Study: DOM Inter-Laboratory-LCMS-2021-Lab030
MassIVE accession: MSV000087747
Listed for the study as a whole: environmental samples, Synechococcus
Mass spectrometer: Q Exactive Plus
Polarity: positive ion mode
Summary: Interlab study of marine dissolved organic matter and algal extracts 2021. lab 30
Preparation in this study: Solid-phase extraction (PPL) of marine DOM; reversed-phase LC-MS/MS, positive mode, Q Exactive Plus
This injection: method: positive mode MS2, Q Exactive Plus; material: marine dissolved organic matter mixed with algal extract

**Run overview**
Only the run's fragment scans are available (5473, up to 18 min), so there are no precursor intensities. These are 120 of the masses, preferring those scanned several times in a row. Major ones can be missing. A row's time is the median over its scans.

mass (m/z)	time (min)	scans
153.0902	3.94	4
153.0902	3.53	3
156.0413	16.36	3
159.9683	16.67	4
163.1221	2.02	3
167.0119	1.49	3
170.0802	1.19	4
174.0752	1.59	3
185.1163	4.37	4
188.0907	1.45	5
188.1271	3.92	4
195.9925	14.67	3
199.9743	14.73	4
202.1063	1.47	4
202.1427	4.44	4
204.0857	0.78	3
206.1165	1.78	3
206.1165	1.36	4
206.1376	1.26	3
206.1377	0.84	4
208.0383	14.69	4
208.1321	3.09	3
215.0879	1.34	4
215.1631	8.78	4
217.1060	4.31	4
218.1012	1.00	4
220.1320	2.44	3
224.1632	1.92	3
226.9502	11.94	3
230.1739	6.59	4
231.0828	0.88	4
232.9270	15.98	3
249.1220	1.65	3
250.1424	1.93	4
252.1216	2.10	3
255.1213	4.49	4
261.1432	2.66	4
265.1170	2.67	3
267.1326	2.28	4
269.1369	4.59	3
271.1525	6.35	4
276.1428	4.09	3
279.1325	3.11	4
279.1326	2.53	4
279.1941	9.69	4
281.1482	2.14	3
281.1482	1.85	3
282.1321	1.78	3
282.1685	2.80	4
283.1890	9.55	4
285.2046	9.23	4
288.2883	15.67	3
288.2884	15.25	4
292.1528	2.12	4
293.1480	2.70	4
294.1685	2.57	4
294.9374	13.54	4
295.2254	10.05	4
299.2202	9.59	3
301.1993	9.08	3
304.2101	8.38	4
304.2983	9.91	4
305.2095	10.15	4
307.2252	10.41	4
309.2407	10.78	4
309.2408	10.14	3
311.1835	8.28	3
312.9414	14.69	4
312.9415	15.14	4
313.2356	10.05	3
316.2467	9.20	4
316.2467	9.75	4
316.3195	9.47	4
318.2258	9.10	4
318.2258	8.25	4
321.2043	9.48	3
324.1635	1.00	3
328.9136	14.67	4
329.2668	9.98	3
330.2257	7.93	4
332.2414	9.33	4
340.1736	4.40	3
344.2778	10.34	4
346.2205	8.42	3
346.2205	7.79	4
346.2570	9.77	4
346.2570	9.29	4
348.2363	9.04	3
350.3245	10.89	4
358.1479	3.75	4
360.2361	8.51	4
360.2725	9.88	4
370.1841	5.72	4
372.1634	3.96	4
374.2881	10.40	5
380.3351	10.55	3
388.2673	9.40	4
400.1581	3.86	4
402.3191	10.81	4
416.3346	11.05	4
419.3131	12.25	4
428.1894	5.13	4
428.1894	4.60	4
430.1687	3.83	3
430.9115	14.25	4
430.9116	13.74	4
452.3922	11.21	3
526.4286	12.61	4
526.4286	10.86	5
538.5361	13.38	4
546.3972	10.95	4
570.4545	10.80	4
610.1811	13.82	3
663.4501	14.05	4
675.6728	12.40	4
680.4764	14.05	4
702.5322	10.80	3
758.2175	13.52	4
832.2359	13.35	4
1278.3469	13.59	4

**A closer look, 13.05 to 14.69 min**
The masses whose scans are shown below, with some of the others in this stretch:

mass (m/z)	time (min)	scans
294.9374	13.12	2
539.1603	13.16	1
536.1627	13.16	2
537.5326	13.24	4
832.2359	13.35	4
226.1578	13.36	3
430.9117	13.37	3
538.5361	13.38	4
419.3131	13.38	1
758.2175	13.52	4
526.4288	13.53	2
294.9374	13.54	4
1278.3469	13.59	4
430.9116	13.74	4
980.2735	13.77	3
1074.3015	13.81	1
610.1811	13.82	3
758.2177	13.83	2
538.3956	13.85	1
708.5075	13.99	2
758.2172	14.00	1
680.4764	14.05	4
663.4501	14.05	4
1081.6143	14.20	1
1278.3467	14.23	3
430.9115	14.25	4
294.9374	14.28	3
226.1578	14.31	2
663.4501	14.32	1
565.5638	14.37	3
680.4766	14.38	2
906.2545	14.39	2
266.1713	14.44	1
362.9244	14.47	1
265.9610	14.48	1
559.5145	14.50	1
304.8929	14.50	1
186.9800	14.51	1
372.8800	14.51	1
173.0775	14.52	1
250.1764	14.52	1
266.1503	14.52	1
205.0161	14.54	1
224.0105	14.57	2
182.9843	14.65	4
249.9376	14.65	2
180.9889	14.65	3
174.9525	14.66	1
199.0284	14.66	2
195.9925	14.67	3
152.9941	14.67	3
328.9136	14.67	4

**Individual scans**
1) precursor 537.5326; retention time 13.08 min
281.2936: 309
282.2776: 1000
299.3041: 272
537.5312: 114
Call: Likely N-[2-(hexadecanoylamino)ethyl]hexadecanamide, CCCCCCCCCCCCCCCC(=O)NCCNC(=O)CCCCCCCCCCCCCCC or a close isomer (C34H68N2O2, [M+H]+). Confidence 0.73. Likely class: Fatty Acyls.

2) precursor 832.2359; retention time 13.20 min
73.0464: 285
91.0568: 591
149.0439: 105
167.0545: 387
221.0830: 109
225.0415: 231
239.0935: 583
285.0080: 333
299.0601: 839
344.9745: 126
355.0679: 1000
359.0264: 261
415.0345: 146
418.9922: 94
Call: Likely siloxane background ion. Confidence 0.95.

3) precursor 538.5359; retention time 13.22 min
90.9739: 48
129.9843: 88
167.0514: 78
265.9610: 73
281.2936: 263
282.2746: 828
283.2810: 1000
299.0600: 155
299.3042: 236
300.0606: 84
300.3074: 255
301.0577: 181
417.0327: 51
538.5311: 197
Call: Ion formula C34H69N2O2+; adduct and structure open. The selected precursor is its M+1 isotope peak.

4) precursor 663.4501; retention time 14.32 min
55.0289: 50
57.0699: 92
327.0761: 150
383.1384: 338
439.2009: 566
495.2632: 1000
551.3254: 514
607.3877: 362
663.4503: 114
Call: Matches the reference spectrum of Tris(2,4-di-tert-butylphenyl)phosphate. Formula C42H63O4P, ion [M+H]+, structure CC(C)(C)c1ccc(OP(=O)(Oc2ccc(C(C)(C)C)cc2C(C)(C)C)Oc2ccc(C(C)(C)C)cc2C(C)(C)C)c(C(C)(C)C)c1.

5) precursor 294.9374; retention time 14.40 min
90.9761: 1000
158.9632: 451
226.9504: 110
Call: Likely salt cluster ion. Confidence 0.80.

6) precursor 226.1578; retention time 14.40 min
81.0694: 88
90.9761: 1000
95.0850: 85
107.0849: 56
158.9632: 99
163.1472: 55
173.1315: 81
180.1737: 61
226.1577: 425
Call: Small ions: 173.1315 C13H17+, 107.0849 C8H11+, 95.0850 C7H11+, 81.0694 C6H9+.

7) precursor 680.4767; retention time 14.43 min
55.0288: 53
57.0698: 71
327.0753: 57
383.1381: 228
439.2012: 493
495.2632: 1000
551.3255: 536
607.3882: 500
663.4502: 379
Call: Elutes with scan 4, and together they fit one molecule, C42H63O4P, as [M+H]+ there and [M+NH4]+ here. [M+NH4]+ of C42H63O4P, probably Tris(2,4-di-tert-butylphenyl)phosphate, CC(C)(C)c1ccc(OP(=O)(Oc2ccc(C(C)(C)C)cc2C(C)(C)C)Oc2ccc(C(C)(C)C)cc2C(C)(C)C)c(C(C)(C)C)c1. Confidence 0.84. Likely class: Organic phosphoric acids and derivatives.
Candidates for C42H63O4P [M+NH4]+, with the chance of each:
  Tris(2,4-di-tert-butylphenyl)phosphate, CC(C)(C)c1ccc(OP(=O)(Oc2ccc(C(C)(C)C)cc2C(C)(C)C)Oc2ccc(C(C)(C)C)cc2C(C)(C)C)c(C(C)(C)C)c1: 84%
  other: 16%

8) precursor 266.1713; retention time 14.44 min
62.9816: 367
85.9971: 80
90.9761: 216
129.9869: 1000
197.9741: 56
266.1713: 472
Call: Ion formula C13H25NNaO3+; adduct and structure open. Another ion of the same compound would help confirm this. Much of the strong signal is not assigned to this ion.

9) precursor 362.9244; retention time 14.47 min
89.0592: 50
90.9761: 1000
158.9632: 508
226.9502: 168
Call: Likely salt cluster ion. Confidence 0.94.

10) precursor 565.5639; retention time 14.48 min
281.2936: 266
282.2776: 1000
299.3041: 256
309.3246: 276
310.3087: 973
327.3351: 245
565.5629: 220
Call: Likely N-[2-(hexadecanoylamino)ethyl]octadecanamide, CCCCCCCCCCCCCCCCCC(=O)NCCNC(=O)CCCCCCCCCCCCCCC or a close isomer (C36H72N2O2, [M+H]+). Confidence 0.73. Likely class: Fatty Acyls.

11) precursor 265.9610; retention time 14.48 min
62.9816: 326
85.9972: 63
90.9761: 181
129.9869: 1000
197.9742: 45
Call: Likely inorganic or metal-containing ion. Confidence 0.80.

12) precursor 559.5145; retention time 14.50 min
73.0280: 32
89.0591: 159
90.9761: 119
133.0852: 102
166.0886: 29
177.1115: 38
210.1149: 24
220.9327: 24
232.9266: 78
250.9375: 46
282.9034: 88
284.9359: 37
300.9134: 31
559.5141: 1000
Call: Ion formula C34H68N2NaO2+; adduct and structure open. Another ion of the same compound would help confirm this.

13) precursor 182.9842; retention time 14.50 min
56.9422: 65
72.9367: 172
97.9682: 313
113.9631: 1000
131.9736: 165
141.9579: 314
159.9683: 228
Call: Likely inorganic or metal-containing ion. Confidence 0.80.

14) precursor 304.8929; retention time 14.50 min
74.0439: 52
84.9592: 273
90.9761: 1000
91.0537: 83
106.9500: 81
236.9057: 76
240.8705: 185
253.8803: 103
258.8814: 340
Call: Likely inorganic or metal-containing ion. Confidence 0.80.

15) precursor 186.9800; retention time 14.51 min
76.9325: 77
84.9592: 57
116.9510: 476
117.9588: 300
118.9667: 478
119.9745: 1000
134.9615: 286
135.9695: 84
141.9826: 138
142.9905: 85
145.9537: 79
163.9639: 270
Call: Likely inorganic or metal-containing ion. Confidence 0.80.

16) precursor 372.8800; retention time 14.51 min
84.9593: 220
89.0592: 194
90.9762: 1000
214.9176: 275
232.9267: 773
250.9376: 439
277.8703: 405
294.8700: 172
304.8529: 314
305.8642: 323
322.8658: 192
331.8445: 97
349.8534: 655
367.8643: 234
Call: Likely inorganic or metal-containing ion. Confidence 0.80.

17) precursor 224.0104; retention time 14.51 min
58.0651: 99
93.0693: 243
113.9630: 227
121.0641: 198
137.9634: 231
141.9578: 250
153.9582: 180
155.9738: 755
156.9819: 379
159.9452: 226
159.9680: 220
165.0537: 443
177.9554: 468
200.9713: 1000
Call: Not annotated.

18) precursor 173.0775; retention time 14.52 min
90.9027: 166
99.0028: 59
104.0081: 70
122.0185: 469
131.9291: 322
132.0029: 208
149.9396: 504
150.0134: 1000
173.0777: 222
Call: Tentative composition C6H14NaO4+. The call may need more than this one scan. Much of the strong signal is not assigned to this ion.

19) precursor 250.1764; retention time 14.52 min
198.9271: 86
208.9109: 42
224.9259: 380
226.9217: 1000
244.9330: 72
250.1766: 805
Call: Ion formula C13H25NNaO2+; adduct and structure open. Another ion of the same compound would help confirm this. Much of the strong signal is not assigned to this ion.

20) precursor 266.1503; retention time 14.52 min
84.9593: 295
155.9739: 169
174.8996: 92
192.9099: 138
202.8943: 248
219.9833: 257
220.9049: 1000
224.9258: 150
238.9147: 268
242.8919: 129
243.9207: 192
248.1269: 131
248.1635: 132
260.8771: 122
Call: Ion formula C13H25KNO2+; adduct and structure open. Another ion of the same compound would help confirm this.

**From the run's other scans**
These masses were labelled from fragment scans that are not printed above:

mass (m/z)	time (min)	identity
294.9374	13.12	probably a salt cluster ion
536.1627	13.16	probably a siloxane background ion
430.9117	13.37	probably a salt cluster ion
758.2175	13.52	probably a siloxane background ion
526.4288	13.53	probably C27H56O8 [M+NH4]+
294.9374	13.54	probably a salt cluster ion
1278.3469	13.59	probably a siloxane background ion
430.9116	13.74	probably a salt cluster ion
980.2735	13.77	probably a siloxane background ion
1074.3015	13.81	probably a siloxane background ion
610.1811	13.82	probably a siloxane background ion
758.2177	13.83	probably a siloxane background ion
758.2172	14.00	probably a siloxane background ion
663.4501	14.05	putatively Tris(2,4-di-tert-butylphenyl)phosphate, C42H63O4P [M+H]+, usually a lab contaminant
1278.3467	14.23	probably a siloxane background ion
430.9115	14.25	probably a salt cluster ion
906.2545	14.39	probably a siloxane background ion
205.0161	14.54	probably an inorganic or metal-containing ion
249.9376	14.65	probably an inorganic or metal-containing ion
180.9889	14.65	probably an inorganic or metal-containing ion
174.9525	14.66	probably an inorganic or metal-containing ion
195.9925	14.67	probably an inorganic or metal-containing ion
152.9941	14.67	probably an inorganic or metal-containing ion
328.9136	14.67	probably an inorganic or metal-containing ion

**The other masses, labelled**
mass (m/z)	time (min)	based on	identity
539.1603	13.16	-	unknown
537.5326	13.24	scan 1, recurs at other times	likely N-[2-(hexadecanoylamino)ethyl]hexadecanamide or an isomer, C34H68N2O2 [M+H]+, usually a lab contaminant (perhaps background, or a peak's tail)
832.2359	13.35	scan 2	probably a siloxane background ion
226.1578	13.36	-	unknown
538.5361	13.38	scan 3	perhaps an isotope peak of C34H69N2O2+
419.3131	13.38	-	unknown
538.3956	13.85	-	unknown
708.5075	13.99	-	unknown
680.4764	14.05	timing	probably [M+NH4]+ of the molecule that gives 663.4501 (putatively Tris(2,4-di-tert-butylphenyl)phosphate), usually a lab contaminant
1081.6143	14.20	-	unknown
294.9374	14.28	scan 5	probably a salt cluster ion
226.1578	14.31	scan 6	unknown
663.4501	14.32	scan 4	putatively Tris(2,4-di-tert-butylphenyl)phosphate, C42H63O4P [M+H]+, usually a lab contaminant
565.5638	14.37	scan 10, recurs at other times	likely N-[2-(hexadecanoylamino)ethyl]octadecanamide or an isomer, C36H72N2O2 [M+H]+, usually a lab contaminant (perhaps background, or a peak's tail)
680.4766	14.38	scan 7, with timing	probably [M+NH4]+ of the molecule that gives 663.4501 (putatively Tris(2,4-di-tert-butylphenyl)phosphate), usually a lab contaminant
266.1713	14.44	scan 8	probably C13H25NNaO3+ (the spectrum may be mixed)
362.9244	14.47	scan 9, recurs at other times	probably a salt cluster ion (perhaps background, or a peak's tail)
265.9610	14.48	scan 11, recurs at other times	probably an inorganic or metal-containing ion (perhaps background, or a peak's tail)
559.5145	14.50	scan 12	probably C34H68N2NaO2+
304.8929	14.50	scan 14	probably an inorganic or metal-containing ion
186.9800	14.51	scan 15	probably an inorganic or metal-containing ion
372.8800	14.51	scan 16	probably an inorganic or metal-containing ion
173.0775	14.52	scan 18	tentatively C6H14NaO4+ (the spectrum may be mixed)
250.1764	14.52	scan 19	probably C13H25NNaO2+ (the spectrum may be mixed)
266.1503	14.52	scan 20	probably C13H25KNO2+
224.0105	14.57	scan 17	unknown
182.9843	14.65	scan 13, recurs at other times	probably an inorganic or metal-containing ion (perhaps background, or a peak's tail)
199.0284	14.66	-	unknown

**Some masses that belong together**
- At 14.05 min, 2 masses probably come from one molecule, putatively Tris(2,4-di-tert-butylphenyl)phosphate (C42H63O4P), usually a lab contaminant: 663.4501 [M+H]+ and 680.4764 [M+NH4]+.
- At 14.32 min, 2 masses probably come from one molecule, putatively Tris(2,4-di-tert-butylphenyl)phosphate (C42H63O4P), usually a lab contaminant: 663.4501 [M+H]+ and 680.4766 [M+NH4]+.